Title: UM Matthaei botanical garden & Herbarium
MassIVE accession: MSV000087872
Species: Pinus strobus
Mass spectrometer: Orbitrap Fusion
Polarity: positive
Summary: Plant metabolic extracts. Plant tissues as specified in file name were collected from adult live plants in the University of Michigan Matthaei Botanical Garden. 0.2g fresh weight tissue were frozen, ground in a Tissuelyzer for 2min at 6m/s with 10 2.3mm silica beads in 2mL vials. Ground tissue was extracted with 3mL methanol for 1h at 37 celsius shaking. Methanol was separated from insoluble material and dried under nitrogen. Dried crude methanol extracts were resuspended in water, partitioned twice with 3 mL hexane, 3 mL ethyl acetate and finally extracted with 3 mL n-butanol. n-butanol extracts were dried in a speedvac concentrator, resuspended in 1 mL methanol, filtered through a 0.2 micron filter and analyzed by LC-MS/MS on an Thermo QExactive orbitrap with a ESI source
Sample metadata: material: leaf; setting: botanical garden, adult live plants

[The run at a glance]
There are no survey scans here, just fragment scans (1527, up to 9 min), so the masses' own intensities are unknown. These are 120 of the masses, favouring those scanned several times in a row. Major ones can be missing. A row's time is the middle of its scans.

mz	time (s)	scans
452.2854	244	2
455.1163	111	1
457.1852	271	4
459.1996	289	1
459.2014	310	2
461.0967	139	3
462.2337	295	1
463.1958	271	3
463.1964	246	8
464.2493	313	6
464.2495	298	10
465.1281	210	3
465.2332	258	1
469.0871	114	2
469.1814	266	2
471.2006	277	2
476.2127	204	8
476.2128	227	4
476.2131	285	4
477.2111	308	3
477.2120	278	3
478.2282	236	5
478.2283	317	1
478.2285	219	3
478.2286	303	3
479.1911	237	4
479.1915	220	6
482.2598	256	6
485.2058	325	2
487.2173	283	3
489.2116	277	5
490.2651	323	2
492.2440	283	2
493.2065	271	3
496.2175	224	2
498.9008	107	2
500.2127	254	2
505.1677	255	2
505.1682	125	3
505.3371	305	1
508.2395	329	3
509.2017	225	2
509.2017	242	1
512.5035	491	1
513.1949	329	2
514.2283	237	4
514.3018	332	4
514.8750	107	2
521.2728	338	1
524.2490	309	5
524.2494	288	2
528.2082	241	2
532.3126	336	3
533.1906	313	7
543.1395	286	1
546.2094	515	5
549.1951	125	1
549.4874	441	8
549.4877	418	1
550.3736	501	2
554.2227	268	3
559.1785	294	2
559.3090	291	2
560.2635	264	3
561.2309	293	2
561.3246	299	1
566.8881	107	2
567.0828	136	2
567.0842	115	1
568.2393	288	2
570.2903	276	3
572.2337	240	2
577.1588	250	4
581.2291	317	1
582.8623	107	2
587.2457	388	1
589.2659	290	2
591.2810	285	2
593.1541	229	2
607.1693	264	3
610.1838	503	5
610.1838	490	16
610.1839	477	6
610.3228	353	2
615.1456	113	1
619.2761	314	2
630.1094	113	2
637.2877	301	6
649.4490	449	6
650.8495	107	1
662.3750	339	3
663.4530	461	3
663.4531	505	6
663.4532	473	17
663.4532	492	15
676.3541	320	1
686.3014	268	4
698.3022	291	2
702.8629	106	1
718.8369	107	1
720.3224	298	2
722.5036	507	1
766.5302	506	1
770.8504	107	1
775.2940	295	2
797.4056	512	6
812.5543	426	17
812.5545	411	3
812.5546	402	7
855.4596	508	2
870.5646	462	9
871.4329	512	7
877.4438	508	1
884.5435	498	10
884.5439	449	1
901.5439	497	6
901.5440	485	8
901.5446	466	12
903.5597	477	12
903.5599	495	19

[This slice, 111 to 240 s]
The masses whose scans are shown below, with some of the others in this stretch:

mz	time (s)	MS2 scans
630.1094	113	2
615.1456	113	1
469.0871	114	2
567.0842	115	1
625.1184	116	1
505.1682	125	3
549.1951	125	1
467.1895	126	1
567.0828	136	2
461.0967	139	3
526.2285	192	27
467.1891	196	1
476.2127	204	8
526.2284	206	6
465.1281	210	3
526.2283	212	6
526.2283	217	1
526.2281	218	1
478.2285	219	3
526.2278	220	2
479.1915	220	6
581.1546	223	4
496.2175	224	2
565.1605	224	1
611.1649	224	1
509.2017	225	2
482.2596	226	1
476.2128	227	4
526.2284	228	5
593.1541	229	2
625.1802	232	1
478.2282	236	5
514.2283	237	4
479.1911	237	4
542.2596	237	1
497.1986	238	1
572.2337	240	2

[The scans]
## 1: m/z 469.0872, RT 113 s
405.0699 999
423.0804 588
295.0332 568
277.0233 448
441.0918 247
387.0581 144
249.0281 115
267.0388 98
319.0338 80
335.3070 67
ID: Mass differences fit CO to 441.0918, CH2O2 to 423.0804, CH2O2 + H2O to 405.0699.

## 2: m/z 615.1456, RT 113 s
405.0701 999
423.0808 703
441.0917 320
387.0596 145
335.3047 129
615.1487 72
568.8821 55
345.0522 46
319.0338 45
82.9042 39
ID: Candidate ion formulas, none certain: C28H27N2O14+, score 0.33.

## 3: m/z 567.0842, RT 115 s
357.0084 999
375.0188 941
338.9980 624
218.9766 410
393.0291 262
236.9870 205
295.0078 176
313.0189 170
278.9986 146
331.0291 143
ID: Candidate ion formulas, none certain: C20H23O19+, score 0.55. If right, neutral C20H22O19, [M+H]+. Assuming C20H23O19+: peaks explained: 393.0291 C13H13O14+, 375.0188 C13H11O13+, 357.0084 C13H9O12+, 338.9980 C13H7O11+, 331.0291 C12H11O11+, 313.0189 C12H9O10+, 295.0078 C12H7O9+, 278.9986 C8H7O11+, 236.9870 C6H5O10+.

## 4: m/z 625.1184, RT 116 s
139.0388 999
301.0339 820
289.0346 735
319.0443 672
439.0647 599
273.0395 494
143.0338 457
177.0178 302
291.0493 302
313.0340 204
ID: C30H25O15+; most likely C30H24O15 as [M+H]+. No structure assigned. (p = 0.96).
Peaks:
- 139.0388 C7H7O3+
- 143.0338 C6H7O4+
- 177.0178 C9H5O4+
- 273.0395 C14H9O6+
- 289.0346 C14H9O7+
- 291.0493 C14H11O7+
- 301.0339 C15H9O7+
- 313.0340 C16H9O7+
- 319.0443 C15H11O8+
- 439.0647 C22H15O10+ (loss of C8H10O5)

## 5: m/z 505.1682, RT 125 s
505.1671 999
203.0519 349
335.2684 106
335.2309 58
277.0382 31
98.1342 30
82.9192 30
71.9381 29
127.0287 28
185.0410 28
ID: Likely Hovetrichoside A, COc1cc(C(CO)C(OC2OC(CO)C(O)C(O)C2O)c2ccc(O)c(OC)c2)ccc1O or a close isomer (C23H30O11, [M+Na]+). (p = 0.76).
Peaks:
- 203.0519 C6H12NaO6+
- 505.1671 C23H30NaO11+ (precursor)
Chance of each structure for C23H30O11 [M+Na]+:
- Hovetrichoside A, COc1cc(C(CO)C(OC2OC(CO)C(O)C(O)C2O)c2ccc(O)c(OC)c2)ccc1O (20%)
- something else (80%)

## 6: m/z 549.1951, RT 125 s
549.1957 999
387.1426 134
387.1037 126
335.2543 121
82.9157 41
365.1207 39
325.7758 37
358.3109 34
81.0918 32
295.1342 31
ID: Ion formula probably C25H34NaO12+. (p = 0.77).
Peaks:
- 295.1342 C19H19O3+
- 365.1207 C16H22NaO8+ (loss of C9H12O4)
- 387.1037 C18H20NaO8+ (loss of C7H14O4)
- 387.1426 C19H24NaO7+ (loss of C6H10O5)
- 549.1957 C25H34NaO12+ (precursor)

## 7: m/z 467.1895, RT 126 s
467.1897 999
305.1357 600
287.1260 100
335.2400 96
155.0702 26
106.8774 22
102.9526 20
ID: C21H32NaO10+; most likely C21H32O10 as [M+Na]+. No structure assigned. (p = 0.97).
Peaks:
- 155.0702 C8H11O3+
- 287.1260 C15H20NaO4+ (loss of C6H12O6)
- 305.1357 C15H22NaO5+ (loss of C6H10O5)
- 467.1897 C21H32NaO10+ (precursor)

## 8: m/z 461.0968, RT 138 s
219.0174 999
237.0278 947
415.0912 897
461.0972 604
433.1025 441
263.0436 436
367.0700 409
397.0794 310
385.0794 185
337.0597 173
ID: Reads as metal adduct ion. (p = 0.84)

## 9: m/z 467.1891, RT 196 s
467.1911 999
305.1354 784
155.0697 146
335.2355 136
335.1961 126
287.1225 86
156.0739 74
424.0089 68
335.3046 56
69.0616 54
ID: C21H32NaO10+; most likely C21H32O10 as [M+Na]+. No structure assigned. A better scan would help confirm this. (p = 0.92).
Peaks:
- 155.0697 C8H11O3+
- 305.1354 C15H22NaO5+ (loss of C6H10O5)
- 467.1911 C21H32NaO10+ (precursor)

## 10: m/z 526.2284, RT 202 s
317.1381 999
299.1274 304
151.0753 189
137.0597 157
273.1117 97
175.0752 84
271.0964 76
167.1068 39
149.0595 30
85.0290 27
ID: Tentatively 4,7'-Epoxy-3'-methoxy-4',5,9,9'-lignanetetrol 9'-glucoside, COc1cc(C2Oc3c(O)cc(CCCO)cc3C2COC2OC(CO)C(O)C(O)C2O)ccc1O or a related isomer (C25H32O11, [M+NH4]+). (p = 0.52).
Peaks:
- 137.0597 C8H9O2+
- 151.0753 C9H11O2+
- 175.0752 C11H11O2+
- 271.0964 C16H15O4+
- 273.1117 C16H17O4+
- 299.1274 C18H19O4+
- 317.1381 C18H21O5+
Chance of each structure for C25H32O11 [M+NH4]+:
- 4,7'-Epoxy-3'-methoxy-4',5,9,9'-lignanetetrol 9'-glucoside, COc1cc(C2Oc3c(O)cc(CCCO)cc3C2COC2OC(CO)C(O)C(O)C2O)ccc1O (28%)
- Massonianoside D, COc1cc(C2Oc3c(O)cc(CCCO)cc3C2CO)ccc1OC1OC(CO)C(O)C(O)C1O (4%)
- something else (68%)

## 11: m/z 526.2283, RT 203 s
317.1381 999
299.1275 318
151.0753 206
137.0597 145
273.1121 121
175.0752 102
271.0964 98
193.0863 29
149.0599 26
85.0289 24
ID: Tentatively 4,7'-Epoxy-3'-methoxy-4',5,9,9'-lignanetetrol 9'-glucoside, COc1cc(C2Oc3c(O)cc(CCCO)cc3C2COC2OC(CO)C(O)C(O)C2O)ccc1O or a related isomer (C25H32O11, [M+NH4]+). (p = 0.52). Likely class: 2-arylbenzofuran flavonoids.
Peaks:
- 137.0597 C8H9O2+
- 151.0753 C9H11O2+
- 175.0752 C11H11O2+
- 271.0964 C16H15O4+
- 273.1121 C16H17O4+
- 299.1275 C18H19O4+
- 317.1381 C18H21O5+
Chance of each structure for C25H32O11 [M+NH4]+:
- 4,7'-Epoxy-3'-methoxy-4',5,9,9'-lignanetetrol 9'-glucoside, COc1cc(C2Oc3c(O)cc(CCCO)cc3C2COC2OC(CO)C(O)C(O)C2O)ccc1O (28%)
- Massonianoside D, COc1cc(C2Oc3c(O)cc(CCCO)cc3C2CO)ccc1OC1OC(CO)C(O)C(O)C1O (4%)
- something else (68%)

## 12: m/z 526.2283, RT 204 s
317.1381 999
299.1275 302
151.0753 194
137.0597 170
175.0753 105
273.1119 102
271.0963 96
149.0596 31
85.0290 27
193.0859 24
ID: Tentatively 4,7'-Epoxy-3'-methoxy-4',5,9,9'-lignanetetrol 9'-glucoside, COc1cc(C2Oc3c(O)cc(CCCO)cc3C2COC2OC(CO)C(O)C(O)C2O)ccc1O or a related isomer (C25H32O11, [M+NH4]+). (p = 0.52).
Peaks:
- 137.0597 C8H9O2+
- 151.0753 C9H11O2+
- 175.0753 C11H11O2+
- 271.0963 C16H15O4+
- 273.1119 C16H17O4+
- 299.1275 C18H19O4+
- 317.1381 C18H21O5+
Chance of each structure for C25H32O11 [M+NH4]+:
- 4,7'-Epoxy-3'-methoxy-4',5,9,9'-lignanetetrol 9'-glucoside, COc1cc(C2Oc3c(O)cc(CCCO)cc3C2COC2OC(CO)C(O)C(O)C2O)ccc1O (28%)
- Massonianoside D, COc1cc(C2Oc3c(O)cc(CCCO)cc3C2CO)ccc1OC1OC(CO)C(O)C(O)C1O (4%)
- something else (68%)

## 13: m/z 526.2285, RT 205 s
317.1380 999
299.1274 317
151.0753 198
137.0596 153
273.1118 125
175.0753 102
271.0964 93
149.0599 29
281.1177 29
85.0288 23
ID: Tentatively 4,7'-Epoxy-3'-methoxy-4',5,9,9'-lignanetetrol 9'-glucoside, COc1cc(C2Oc3c(O)cc(CCCO)cc3C2COC2OC(CO)C(O)C(O)C2O)ccc1O or a related isomer (C25H32O11, [M+NH4]+). (p = 0.52). Likely class: 2-arylbenzofuran flavonoids.
Peaks:
- 137.0596 C8H9O2+
- 151.0753 C9H11O2+
- 175.0753 C11H11O2+
- 271.0964 C16H15O4+
- 273.1118 C16H17O4+
- 299.1274 C18H19O4+
- 317.1380 C18H21O5+
Chance of each structure for C25H32O11 [M+NH4]+:
- 4,7'-Epoxy-3'-methoxy-4',5,9,9'-lignanetetrol 9'-glucoside, COc1cc(C2Oc3c(O)cc(CCCO)cc3C2COC2OC(CO)C(O)C(O)C2O)ccc1O (28%)
- Massonianoside D, COc1cc(C2Oc3c(O)cc(CCCO)cc3C2CO)ccc1OC1OC(CO)C(O)C(O)C1O (4%)
- something else (68%)

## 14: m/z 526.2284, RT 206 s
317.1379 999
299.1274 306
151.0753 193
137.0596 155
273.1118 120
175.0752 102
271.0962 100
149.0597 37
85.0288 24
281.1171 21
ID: Tentatively 4,7'-Epoxy-3'-methoxy-4',5,9,9'-lignanetetrol 9'-glucoside, COc1cc(C2Oc3c(O)cc(CCCO)cc3C2COC2OC(CO)C(O)C(O)C2O)ccc1O or a related isomer (C25H32O11, [M+NH4]+). (p = 0.52).
Peaks:
- 137.0596 C8H9O2+
- 151.0753 C9H11O2+
- 175.0752 C11H11O2+
- 271.0962 C16H15O4+
- 273.1118 C16H17O4+
- 299.1274 C18H19O4+
- 317.1379 C18H21O5+
Chance of each structure for C25H32O11 [M+NH4]+:
- 4,7'-Epoxy-3'-methoxy-4',5,9,9'-lignanetetrol 9'-glucoside, COc1cc(C2Oc3c(O)cc(CCCO)cc3C2COC2OC(CO)C(O)C(O)C2O)ccc1O (28%)
- Massonianoside D, COc1cc(C2Oc3c(O)cc(CCCO)cc3C2CO)ccc1OC1OC(CO)C(O)C(O)C1O (4%)
- something else (68%)

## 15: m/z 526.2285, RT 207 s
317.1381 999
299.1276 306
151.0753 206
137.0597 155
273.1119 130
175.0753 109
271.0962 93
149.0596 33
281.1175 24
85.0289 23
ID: Tentatively 4,7'-Epoxy-3'-methoxy-4',5,9,9'-lignanetetrol 9'-glucoside, COc1cc(C2Oc3c(O)cc(CCCO)cc3C2COC2OC(CO)C(O)C(O)C2O)ccc1O or a related isomer (C25H32O11, [M+NH4]+). (p = 0.52). Likely class: 2-arylbenzofuran flavonoids.
Peaks:
- 137.0597 C8H9O2+
- 151.0753 C9H11O2+
- 175.0753 C11H11O2+
- 271.0962 C16H15O4+
- 273.1119 C16H17O4+
- 299.1276 C18H19O4+
- 317.1381 C18H21O5+
Chance of each structure for C25H32O11 [M+NH4]+:
- 4,7'-Epoxy-3'-methoxy-4',5,9,9'-lignanetetrol 9'-glucoside, COc1cc(C2Oc3c(O)cc(CCCO)cc3C2COC2OC(CO)C(O)C(O)C2O)ccc1O (28%)
- Massonianoside D, COc1cc(C2Oc3c(O)cc(CCCO)cc3C2CO)ccc1OC1OC(CO)C(O)C(O)C1O (4%)
- something else (68%)

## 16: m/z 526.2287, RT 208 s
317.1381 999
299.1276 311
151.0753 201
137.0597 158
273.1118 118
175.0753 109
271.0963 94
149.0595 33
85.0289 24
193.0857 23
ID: Tentatively 4,7'-Epoxy-3'-methoxy-4',5,9,9'-lignanetetrol 9'-glucoside, COc1cc(C2Oc3c(O)cc(CCCO)cc3C2COC2OC(CO)C(O)C(O)C2O)ccc1O or a related isomer (C25H32O11, [M+NH4]+). (p = 0.52).
Peaks:
- 137.0597 C8H9O2+
- 151.0753 C9H11O2+
- 175.0753 C11H11O2+
- 271.0963 C16H15O4+
- 273.1118 C16H17O4+
- 299.1276 C18H19O4+
- 317.1381 C18H21O5+
Chance of each structure for C25H32O11 [M+NH4]+:
- 4,7'-Epoxy-3'-methoxy-4',5,9,9'-lignanetetrol 9'-glucoside, COc1cc(C2Oc3c(O)cc(CCCO)cc3C2COC2OC(CO)C(O)C(O)C2O)ccc1O (28%)
- Massonianoside D, COc1cc(C2Oc3c(O)cc(CCCO)cc3C2CO)ccc1OC1OC(CO)C(O)C(O)C1O (4%)
- something else (68%)

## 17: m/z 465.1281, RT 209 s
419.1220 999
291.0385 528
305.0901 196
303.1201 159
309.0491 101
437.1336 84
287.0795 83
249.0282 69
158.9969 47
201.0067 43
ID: Reads as metal adduct ion. (p = 0.65)

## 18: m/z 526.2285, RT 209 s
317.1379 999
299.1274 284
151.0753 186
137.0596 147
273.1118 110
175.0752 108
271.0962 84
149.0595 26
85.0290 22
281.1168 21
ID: Tentatively 4,7'-Epoxy-3'-methoxy-4',5,9,9'-lignanetetrol 9'-glucoside, COc1cc(C2Oc3c(O)cc(CCCO)cc3C2COC2OC(CO)C(O)C(O)C2O)ccc1O or a related isomer (C25H32O11, [M+NH4]+). (p = 0.52).
Peaks:
- 137.0596 C8H9O2+
- 151.0753 C9H11O2+
- 175.0752 C11H11O2+
- 271.0962 C16H15O4+
- 273.1118 C16H17O4+
- 299.1274 C18H19O4+
- 317.1379 C18H21O5+
Chance of each structure for C25H32O11 [M+NH4]+:
- 4,7'-Epoxy-3'-methoxy-4',5,9,9'-lignanetetrol 9'-glucoside, COc1cc(C2Oc3c(O)cc(CCCO)cc3C2COC2OC(CO)C(O)C(O)C2O)ccc1O (28%)
- Massonianoside D, COc1cc(C2Oc3c(O)cc(CCCO)cc3C2CO)ccc1OC1OC(CO)C(O)C(O)C1O (4%)
- something else (68%)

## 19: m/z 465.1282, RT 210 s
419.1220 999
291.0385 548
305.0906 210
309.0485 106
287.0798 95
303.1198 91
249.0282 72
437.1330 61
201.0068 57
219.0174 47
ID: Reads as metal adduct ion. (p = 0.65)

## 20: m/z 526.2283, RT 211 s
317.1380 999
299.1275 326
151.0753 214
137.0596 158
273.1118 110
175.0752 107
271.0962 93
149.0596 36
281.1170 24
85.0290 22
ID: Tentatively 4,7'-Epoxy-3'-methoxy-4',5,9,9'-lignanetetrol 9'-glucoside, COc1cc(C2Oc3c(O)cc(CCCO)cc3C2COC2OC(CO)C(O)C(O)C2O)ccc1O or a related isomer (C25H32O11, [M+NH4]+). (p = 0.52). Likely class: 2-arylbenzofuran flavonoids.
Peaks:
- 137.0596 C8H9O2+
- 151.0753 C9H11O2+
- 175.0752 C11H11O2+
- 271.0962 C16H15O4+
- 273.1118 C16H17O4+
- 299.1275 C18H19O4+
- 317.1380 C18H21O5+
Chance of each structure for C25H32O11 [M+NH4]+:
- 4,7'-Epoxy-3'-methoxy-4',5,9,9'-lignanetetrol 9'-glucoside, COc1cc(C2Oc3c(O)cc(CCCO)cc3C2COC2OC(CO)C(O)C(O)C2O)ccc1O (28%)
- Massonianoside D, COc1cc(C2Oc3c(O)cc(CCCO)cc3C2CO)ccc1OC1OC(CO)C(O)C(O)C1O (4%)
- something else (68%)

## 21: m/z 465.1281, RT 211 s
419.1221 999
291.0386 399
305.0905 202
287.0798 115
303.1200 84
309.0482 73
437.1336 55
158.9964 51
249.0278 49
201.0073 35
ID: Reads as metal adduct ion. (p = 0.65)

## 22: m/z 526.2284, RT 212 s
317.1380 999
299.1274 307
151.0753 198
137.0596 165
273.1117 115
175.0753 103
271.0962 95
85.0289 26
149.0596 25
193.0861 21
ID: Tentatively 4,7'-Epoxy-3'-methoxy-4',5,9,9'-lignanetetrol 9'-glucoside, COc1cc(C2Oc3c(O)cc(CCCO)cc3C2COC2OC(CO)C(O)C(O)C2O)ccc1O or a related isomer (C25H32O11, [M+NH4]+). (p = 0.52).
Peaks:
- 137.0596 C8H9O2+
- 151.0753 C9H11O2+
- 175.0753 C11H11O2+
- 271.0962 C16H15O4+
- 273.1117 C16H17O4+
- 299.1274 C18H19O4+
- 317.1380 C18H21O5+
Chance of each structure for C25H32O11 [M+NH4]+:
- 4,7'-Epoxy-3'-methoxy-4',5,9,9'-lignanetetrol 9'-glucoside, COc1cc(C2Oc3c(O)cc(CCCO)cc3C2COC2OC(CO)C(O)C(O)C2O)ccc1O (28%)
- Massonianoside D, COc1cc(C2Oc3c(O)cc(CCCO)cc3C2CO)ccc1OC1OC(CO)C(O)C(O)C1O (4%)
- something else (68%)

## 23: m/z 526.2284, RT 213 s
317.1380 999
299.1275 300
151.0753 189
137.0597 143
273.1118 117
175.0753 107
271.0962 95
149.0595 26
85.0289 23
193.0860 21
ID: Tentatively 4,7'-Epoxy-3'-methoxy-4',5,9,9'-lignanetetrol 9'-glucoside, COc1cc(C2Oc3c(O)cc(CCCO)cc3C2COC2OC(CO)C(O)C(O)C2O)ccc1O or a related isomer (C25H32O11, [M+NH4]+). (p = 0.52). Likely class: 2-arylbenzofuran flavonoids.
Peaks:
- 137.0597 C8H9O2+
- 151.0753 C9H11O2+
- 175.0753 C11H11O2+
- 271.0962 C16H15O4+
- 273.1118 C16H17O4+
- 299.1275 C18H19O4+
- 317.1380 C18H21O5+
Chance of each structure for C25H32O11 [M+NH4]+:
- 4,7'-Epoxy-3'-methoxy-4',5,9,9'-lignanetetrol 9'-glucoside, COc1cc(C2Oc3c(O)cc(CCCO)cc3C2COC2OC(CO)C(O)C(O)C2O)ccc1O (28%)
- Massonianoside D, COc1cc(C2Oc3c(O)cc(CCCO)cc3C2CO)ccc1OC1OC(CO)C(O)C(O)C1O (4%)
- something else (68%)

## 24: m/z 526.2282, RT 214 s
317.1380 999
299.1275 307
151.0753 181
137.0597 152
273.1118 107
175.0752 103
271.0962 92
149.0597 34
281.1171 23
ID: Tentatively 4,7'-Epoxy-3'-methoxy-4',5,9,9'-lignanetetrol 9'-glucoside, COc1cc(C2Oc3c(O)cc(CCCO)cc3C2COC2OC(CO)C(O)C(O)C2O)ccc1O or a related isomer (C25H32O11, [M+NH4]+). (p = 0.52).
Peaks:
- 137.0597 C8H9O2+
- 151.0753 C9H11O2+
- 175.0752 C11H11O2+
- 271.0962 C16H15O4+
- 273.1118 C16H17O4+
- 299.1275 C18H19O4+
- 317.1380 C18H21O5+
Chance of each structure for C25H32O11 [M+NH4]+:
- 4,7'-Epoxy-3'-methoxy-4',5,9,9'-lignanetetrol 9'-glucoside, COc1cc(C2Oc3c(O)cc(CCCO)cc3C2COC2OC(CO)C(O)C(O)C2O)ccc1O (28%)
- Massonianoside D, COc1cc(C2Oc3c(O)cc(CCCO)cc3C2CO)ccc1OC1OC(CO)C(O)C(O)C1O (4%)
- something else (68%)

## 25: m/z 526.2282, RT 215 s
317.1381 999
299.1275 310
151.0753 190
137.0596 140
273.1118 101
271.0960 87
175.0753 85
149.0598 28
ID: Tentatively 4,7'-Epoxy-3'-methoxy-4',5,9,9'-lignanetetrol 9'-glucoside, COc1cc(C2Oc3c(O)cc(CCCO)cc3C2COC2OC(CO)C(O)C(O)C2O)ccc1O or a related isomer (C25H32O11, [M+NH4]+). (p = 0.52).
Peaks:
- 137.0596 C8H9O2+
- 151.0753 C9H11O2+
- 175.0753 C11H11O2+
- 271.0960 C16H15O4+
- 273.1118 C16H17O4+
- 299.1275 C18H19O4+
- 317.1381 C18H21O5+
Chance of each structure for C25H32O11 [M+NH4]+:
- 4,7'-Epoxy-3'-methoxy-4',5,9,9'-lignanetetrol 9'-glucoside, COc1cc(C2Oc3c(O)cc(CCCO)cc3C2COC2OC(CO)C(O)C(O)C2O)ccc1O (28%)
- Massonianoside D, COc1cc(C2Oc3c(O)cc(CCCO)cc3C2CO)ccc1OC1OC(CO)C(O)C(O)C1O (4%)
- something else (68%)

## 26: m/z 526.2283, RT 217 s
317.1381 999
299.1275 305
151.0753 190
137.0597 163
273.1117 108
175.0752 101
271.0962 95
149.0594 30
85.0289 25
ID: Tentatively 4,7'-Epoxy-3'-methoxy-4',5,9,9'-lignanetetrol 9'-glucoside, COc1cc(C2Oc3c(O)cc(CCCO)cc3C2COC2OC(CO)C(O)C(O)C2O)ccc1O or a related isomer (C25H32O11, [M+NH4]+). (p = 0.52).
Peaks:
- 137.0597 C8H9O2+
- 151.0753 C9H11O2+
- 175.0752 C11H11O2+
- 271.0962 C16H15O4+
- 273.1117 C16H17O4+
- 299.1275 C18H19O4+
- 317.1381 C18H21O5+
Chance of each structure for C25H32O11 [M+NH4]+:
- 4,7'-Epoxy-3'-methoxy-4',5,9,9'-lignanetetrol 9'-glucoside, COc1cc(C2Oc3c(O)cc(CCCO)cc3C2COC2OC(CO)C(O)C(O)C2O)ccc1O (28%)
- Massonianoside D, COc1cc(C2Oc3c(O)cc(CCCO)cc3C2CO)ccc1OC1OC(CO)C(O)C(O)C1O (4%)
- something else (68%)

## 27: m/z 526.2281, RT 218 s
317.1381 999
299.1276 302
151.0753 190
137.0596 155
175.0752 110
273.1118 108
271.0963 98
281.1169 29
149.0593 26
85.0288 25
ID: Tentatively 4,7'-Epoxy-3'-methoxy-4',5,9,9'-lignanetetrol 9'-glucoside, COc1cc(C2Oc3c(O)cc(CCCO)cc3C2COC2OC(CO)C(O)C(O)C2O)ccc1O or a related isomer (C25H32O11, [M+NH4]+). (p = 0.52). Likely class: 2-arylbenzofuran flavonoids.
Peaks:
- 137.0596 C8H9O2+
- 151.0753 C9H11O2+
- 175.0752 C11H11O2+
- 271.0963 C16H15O4+
- 273.1118 C16H17O4+
- 299.1276 C18H19O4+
- 317.1381 C18H21O5+
Chance of each structure for C25H32O11 [M+NH4]+:
- 4,7'-Epoxy-3'-methoxy-4',5,9,9'-lignanetetrol 9'-glucoside, COc1cc(C2Oc3c(O)cc(CCCO)cc3C2COC2OC(CO)C(O)C(O)C2O)ccc1O (28%)
- Massonianoside D, COc1cc(C2Oc3c(O)cc(CCCO)cc3C2CO)ccc1OC1OC(CO)C(O)C(O)C1O (4%)
- something else (68%)

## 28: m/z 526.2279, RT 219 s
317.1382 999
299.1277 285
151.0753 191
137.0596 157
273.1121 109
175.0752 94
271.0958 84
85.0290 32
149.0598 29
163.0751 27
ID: Tentatively 4,7'-Epoxy-3'-methoxy-4',5,9,9'-lignanetetrol 9'-glucoside, COc1cc(C2Oc3c(O)cc(CCCO)cc3C2COC2OC(CO)C(O)C(O)C2O)ccc1O or a related isomer (C25H32O11, [M+NH4]+). (p = 0.52). Likely class: 2-arylbenzofuran flavonoids.
Peaks:
- 137.0596 C8H9O2+
- 151.0753 C9H11O2+
- 175.0752 C11H11O2+
- 271.0958 C16H15O4+
- 273.1121 C16H17O4+
- 299.1277 C18H19O4+
- 317.1382 C18H21O5+
Chance of each structure for C25H32O11 [M+NH4]+:
- 4,7'-Epoxy-3'-methoxy-4',5,9,9'-lignanetetrol 9'-glucoside, COc1cc(C2Oc3c(O)cc(CCCO)cc3C2COC2OC(CO)C(O)C(O)C2O)ccc1O (28%)
- Massonianoside D, COc1cc(C2Oc3c(O)cc(CCCO)cc3C2CO)ccc1OC1OC(CO)C(O)C(O)C1O (4%)
- something else (68%)

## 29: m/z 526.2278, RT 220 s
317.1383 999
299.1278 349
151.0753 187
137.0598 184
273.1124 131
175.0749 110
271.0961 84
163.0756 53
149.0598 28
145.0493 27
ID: Tentatively 4,7'-Epoxy-3'-methoxy-4',5,9,9'-lignanetetrol 9'-glucoside, COc1cc(C2Oc3c(O)cc(CCCO)cc3C2COC2OC(CO)C(O)C(O)C2O)ccc1O or a related isomer (C25H32O11, [M+NH4]+). (p = 0.52).
Peaks:
- 137.0598 C8H9O2+
- 151.0753 C9H11O2+
- 163.0756 C10H11O2+
- 175.0749 C11H11O2+
- 271.0961 C16H15O4+
- 273.1124 C16H17O4+
- 299.1278 C18H19O4+
- 317.1383 C18H21O5+
Chance of each structure for C25H32O11 [M+NH4]+:
- 4,7'-Epoxy-3'-methoxy-4',5,9,9'-lignanetetrol 9'-glucoside, COc1cc(C2Oc3c(O)cc(CCCO)cc3C2COC2OC(CO)C(O)C(O)C2O)ccc1O (28%)
- Massonianoside D, COc1cc(C2Oc3c(O)cc(CCCO)cc3C2CO)ccc1OC1OC(CO)C(O)C(O)C1O (4%)
- something else (68%)

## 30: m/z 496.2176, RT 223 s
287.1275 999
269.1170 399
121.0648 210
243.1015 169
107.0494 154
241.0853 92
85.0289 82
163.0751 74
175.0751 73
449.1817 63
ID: C24H34NO10+; most likely C24H30O10 as [M+NH4]+. No structure assigned. (p = 0.96). Likely class: 2-arylbenzofuran flavonoids.
Peaks:
- 85.0289 C4H5O2+
- 107.0494 C7H7O+
- 121.0648 C8H9O+
- 163.0751 C10H11O2+
- 175.0751 C11H11O2+
- 241.0853 C15H13O3+
- 243.1015 C15H15O3+
- 269.1170 C17H17O3+
- 287.1275 C17H19O4+
- 449.1817 C23H29O9+ (loss of CH5NO)

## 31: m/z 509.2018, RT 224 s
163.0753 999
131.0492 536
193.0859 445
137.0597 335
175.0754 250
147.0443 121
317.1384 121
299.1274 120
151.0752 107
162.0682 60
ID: Ion formula C25H33O11+; adduct and structure open. (p = 1.00).
Peaks:
- 131.0492 C9H7O+
- 137.0597 C8H9O2+
- 147.0443 C9H7O2+
- 151.0752 C9H11O2+
- 163.0753 C10H11O2+
- 175.0754 C11H11O2+
- 193.0859 C11H13O3+
- 299.1274 C18H19O4+
- 317.1384 C18H21O5+ (loss of C7H12O6)

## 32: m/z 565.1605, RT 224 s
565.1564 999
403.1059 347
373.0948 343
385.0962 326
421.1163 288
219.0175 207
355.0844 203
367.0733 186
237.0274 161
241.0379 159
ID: Mass differences fit C6H12O6 to 385.0962. Candidate ion formulas, none certain: C32H25N2O8+, score 0.10.

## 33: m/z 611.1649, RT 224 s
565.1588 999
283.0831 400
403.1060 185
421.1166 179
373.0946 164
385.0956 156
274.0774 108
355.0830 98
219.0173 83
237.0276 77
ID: Mass differences fit CH2O2 to 565.1588. Candidate ion formulas, none certain: C33H27N2O10+, score 0.26.

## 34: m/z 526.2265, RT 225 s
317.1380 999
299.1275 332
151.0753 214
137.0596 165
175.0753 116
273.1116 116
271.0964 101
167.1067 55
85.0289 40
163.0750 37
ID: Tentatively 4,7'-Epoxy-3'-methoxy-4',5,9,9'-lignanetetrol 9'-glucoside, COc1cc(C2Oc3c(O)cc(CCCO)cc3C2COC2OC(CO)C(O)C(O)C2O)ccc1O or a related isomer (C25H32O11, [M+NH4]+). (p = 0.52). Likely class: 2-arylbenzofuran flavonoids.
Peaks:
- 85.0289 C4H5O2+
- 137.0596 C8H9O2+
- 151.0753 C9H11O2+
- 167.1067 C10H15O2+
- 175.0753 C11H11O2+
- 271.0964 C16H15O4+
- 273.1116 C16H17O4+
- 299.1275 C18H19O4+
- 317.1380 C18H21O5+
Chance of each structure for C25H32O11 [M+NH4]+:
- 4,7'-Epoxy-3'-methoxy-4',5,9,9'-lignanetetrol 9'-glucoside, COc1cc(C2Oc3c(O)cc(CCCO)cc3C2COC2OC(CO)C(O)C(O)C2O)ccc1O (28%)
- Massonianoside D, COc1cc(C2Oc3c(O)cc(CCCO)cc3C2CO)ccc1OC1OC(CO)C(O)C(O)C1O (4%)
- something else (68%)

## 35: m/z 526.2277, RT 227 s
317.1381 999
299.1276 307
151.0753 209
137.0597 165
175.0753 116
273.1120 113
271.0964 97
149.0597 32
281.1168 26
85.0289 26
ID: Tentatively 4,7'-Epoxy-3'-methoxy-4',5,9,9'-lignanetetrol 9'-glucoside, COc1cc(C2Oc3c(O)cc(CCCO)cc3C2COC2OC(CO)C(O)C(O)C2O)ccc1O or a related isomer (C25H32O11, [M+NH4]+). (p = 0.52).
Peaks:
- 137.0597 C8H9O2+
- 151.0753 C9H11O2+
- 175.0753 C11H11O2+
- 271.0964 C16H15O4+
- 273.1120 C16H17O4+
- 299.1276 C18H19O4+
- 317.1381 C18H21O5+
Chance of each structure for C25H32O11 [M+NH4]+:
- 4,7'-Epoxy-3'-methoxy-4',5,9,9'-lignanetetrol 9'-glucoside, COc1cc(C2Oc3c(O)cc(CCCO)cc3C2COC2OC(CO)C(O)C(O)C2O)ccc1O (28%)
- Massonianoside D, COc1cc(C2Oc3c(O)cc(CCCO)cc3C2CO)ccc1OC1OC(CO)C(O)C(O)C1O (4%)
- something else (68%)

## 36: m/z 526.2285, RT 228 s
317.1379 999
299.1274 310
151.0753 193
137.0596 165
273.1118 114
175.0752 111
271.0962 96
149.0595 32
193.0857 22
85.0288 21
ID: Tentatively 4,7'-Epoxy-3'-methoxy-4',5,9,9'-lignanetetrol 9'-glucoside, COc1cc(C2Oc3c(O)cc(CCCO)cc3C2COC2OC(CO)C(O)C(O)C2O)ccc1O or a related isomer (C25H32O11, [M+NH4]+). (p = 0.52).
Peaks:
- 137.0596 C8H9O2+
- 151.0753 C9H11O2+
- 175.0752 C11H11O2+
- 271.0962 C16H15O4+
- 273.1118 C16H17O4+
- 299.1274 C18H19O4+
- 317.1379 C18H21O5+
Chance of each structure for C25H32O11 [M+NH4]+:
- 4,7'-Epoxy-3'-methoxy-4',5,9,9'-lignanetetrol 9'-glucoside, COc1cc(C2Oc3c(O)cc(CCCO)cc3C2COC2OC(CO)C(O)C(O)C2O)ccc1O (28%)
- Massonianoside D, COc1cc(C2Oc3c(O)cc(CCCO)cc3C2CO)ccc1OC1OC(CO)C(O)C(O)C1O (4%)
- something else (68%)

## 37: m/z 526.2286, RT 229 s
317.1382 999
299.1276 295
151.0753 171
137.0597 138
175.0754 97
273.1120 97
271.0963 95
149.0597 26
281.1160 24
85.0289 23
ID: Tentatively 4,7'-Epoxy-3'-methoxy-4',5,9,9'-lignanetetrol 9'-glucoside, COc1cc(C2Oc3c(O)cc(CCCO)cc3C2COC2OC(CO)C(O)C(O)C2O)ccc1O or a related isomer (C25H32O11, [M+NH4]+). (p = 0.52). Likely class: 2-arylbenzofuran flavonoids.
Peaks:
- 137.0597 C8H9O2+
- 151.0753 C9H11O2+
- 175.0754 C11H11O2+
- 271.0963 C16H15O4+
- 273.1120 C16H17O4+
- 299.1276 C18H19O4+
- 317.1382 C18H21O5+
Chance of each structure for C25H32O11 [M+NH4]+:
- 4,7'-Epoxy-3'-methoxy-4',5,9,9'-lignanetetrol 9'-glucoside, COc1cc(C2Oc3c(O)cc(CCCO)cc3C2COC2OC(CO)C(O)C(O)C2O)ccc1O (28%)
- Massonianoside D, COc1cc(C2Oc3c(O)cc(CCCO)cc3C2CO)ccc1OC1OC(CO)C(O)C(O)C1O (4%)
- something else (68%)

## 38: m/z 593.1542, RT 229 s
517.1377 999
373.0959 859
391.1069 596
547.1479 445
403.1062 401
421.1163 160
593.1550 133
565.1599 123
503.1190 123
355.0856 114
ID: Mass differences fit CO to 565.1599, CH2O2 to 547.1479.

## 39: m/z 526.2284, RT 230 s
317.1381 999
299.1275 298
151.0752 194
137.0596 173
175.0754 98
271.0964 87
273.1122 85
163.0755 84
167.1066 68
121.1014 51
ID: Tentatively 4,7'-Epoxy-3'-methoxy-4',5,9,9'-lignanetetrol 9'-glucoside, COc1cc(C2Oc3c(O)cc(CCCO)cc3C2COC2OC(CO)C(O)C(O)C2O)ccc1O or a related isomer (C25H32O11, [M+NH4]+). (p = 0.52).
Peaks:
- 121.1014 C9H13+
- 137.0596 C8H9O2+
- 151.0752 C9H11O2+
- 163.0755 C10H11O2+
- 167.1066 C10H15O2+
- 175.0754 C11H11O2+
- 271.0964 C16H15O4+
- 273.1122 C16H17O4+
- 299.1275 C18H19O4+
- 317.1381 C18H21O5+
Chance of each structure for C25H32O11 [M+NH4]+:
- 4,7'-Epoxy-3'-methoxy-4',5,9,9'-lignanetetrol 9'-glucoside, COc1cc(C2Oc3c(O)cc(CCCO)cc3C2COC2OC(CO)C(O)C(O)C2O)ccc1O (28%)
- Massonianoside D, COc1cc(C2Oc3c(O)cc(CCCO)cc3C2CO)ccc1OC1OC(CO)C(O)C(O)C1O (4%)
- something else (68%)

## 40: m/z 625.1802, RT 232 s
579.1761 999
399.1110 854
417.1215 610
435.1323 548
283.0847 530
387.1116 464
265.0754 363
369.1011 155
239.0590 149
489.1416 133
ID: Reads as siloxane background ion. A better scan would help confirm this. (p = 0.93)

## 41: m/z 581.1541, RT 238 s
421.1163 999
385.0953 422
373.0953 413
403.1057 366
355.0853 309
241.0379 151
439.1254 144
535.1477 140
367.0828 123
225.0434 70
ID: Mass differences fit CH2O2 to 535.1477. Candidate ion formulas, none certain: C32H25N2O9+, score 0.16; C23H33O15S+, score 0.10.

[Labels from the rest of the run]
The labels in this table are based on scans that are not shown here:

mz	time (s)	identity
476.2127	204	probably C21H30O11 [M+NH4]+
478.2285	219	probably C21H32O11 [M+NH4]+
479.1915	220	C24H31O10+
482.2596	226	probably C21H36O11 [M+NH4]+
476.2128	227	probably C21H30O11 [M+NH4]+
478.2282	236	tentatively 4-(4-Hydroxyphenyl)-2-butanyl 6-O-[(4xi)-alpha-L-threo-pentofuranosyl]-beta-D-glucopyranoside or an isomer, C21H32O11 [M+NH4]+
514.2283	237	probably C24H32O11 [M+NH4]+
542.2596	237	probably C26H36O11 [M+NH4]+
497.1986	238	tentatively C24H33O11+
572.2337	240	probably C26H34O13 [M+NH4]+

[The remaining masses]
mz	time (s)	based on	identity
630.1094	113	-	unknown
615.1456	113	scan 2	unknown
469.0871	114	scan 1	unknown
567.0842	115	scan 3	unknown
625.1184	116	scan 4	probably C30H24O15 [M+H]+
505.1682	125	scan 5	likely Hovetrichoside A or an isomer, C23H30O11 [M+Na]+
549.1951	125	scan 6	tentatively C25H34NaO12+
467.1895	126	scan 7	probably C21H32O10 [M+Na]+
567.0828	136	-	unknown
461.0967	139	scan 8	probably a metal adduct ion
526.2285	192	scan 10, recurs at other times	tentatively 4,7'-Epoxy-3'-methoxy-4',5,9,9'-lignanetetrol 9'-glucoside or an isomer, C25H32O11 [M+NH4]+ (perhaps background, or a peak's tail)
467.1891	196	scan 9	probably C21H32O10 [M+Na]+
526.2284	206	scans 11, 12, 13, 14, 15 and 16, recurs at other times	tentatively 4,7'-Epoxy-3'-methoxy-4',5,9,9'-lignanetetrol 9'-glucoside or an isomer, C25H32O11 [M+NH4]+ (perhaps background, or a peak's tail)
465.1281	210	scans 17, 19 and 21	probably a metal adduct ion
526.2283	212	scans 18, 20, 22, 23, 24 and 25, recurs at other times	tentatively 4,7'-Epoxy-3'-methoxy-4',5,9,9'-lignanetetrol 9'-glucoside or an isomer, C25H32O11 [M+NH4]+ (perhaps background, or a peak's tail)
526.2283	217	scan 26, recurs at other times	tentatively 4,7'-Epoxy-3'-methoxy-4',5,9,9'-lignanetetrol 9'-glucoside or an isomer, C25H32O11 [M+NH4]+ (perhaps background, or a peak's tail)
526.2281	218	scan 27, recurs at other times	tentatively 4,7'-Epoxy-3'-methoxy-4',5,9,9'-lignanetetrol 9'-glucoside or an isomer, C25H32O11 [M+NH4]+ (perhaps background, or a peak's tail)
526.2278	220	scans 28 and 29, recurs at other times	tentatively 4,7'-Epoxy-3'-methoxy-4',5,9,9'-lignanetetrol 9'-glucoside or an isomer, C25H32O11 [M+NH4]+ (perhaps background, or a peak's tail)
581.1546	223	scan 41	unknown
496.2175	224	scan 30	probably C24H30O10 [M+NH4]+
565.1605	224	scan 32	unknown
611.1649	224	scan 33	unknown
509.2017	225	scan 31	C25H33O11+
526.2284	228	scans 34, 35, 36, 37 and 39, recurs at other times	tentatively 4,7'-Epoxy-3'-methoxy-4',5,9,9'-lignanetetrol 9'-glucoside or an isomer, C25H32O11 [M+NH4]+ (perhaps background, or a peak's tail)
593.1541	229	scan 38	unknown
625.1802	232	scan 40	probably a siloxane background ion
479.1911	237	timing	probably [M+H-H2O]+ of the molecule that gives 514.2283 (C24H32O11)

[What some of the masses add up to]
- At 237 s, 2 masses probably come from one molecule, C24H32O11: 514.2283 [M+NH4]+ and 479.1911 [M+H-H2O]+.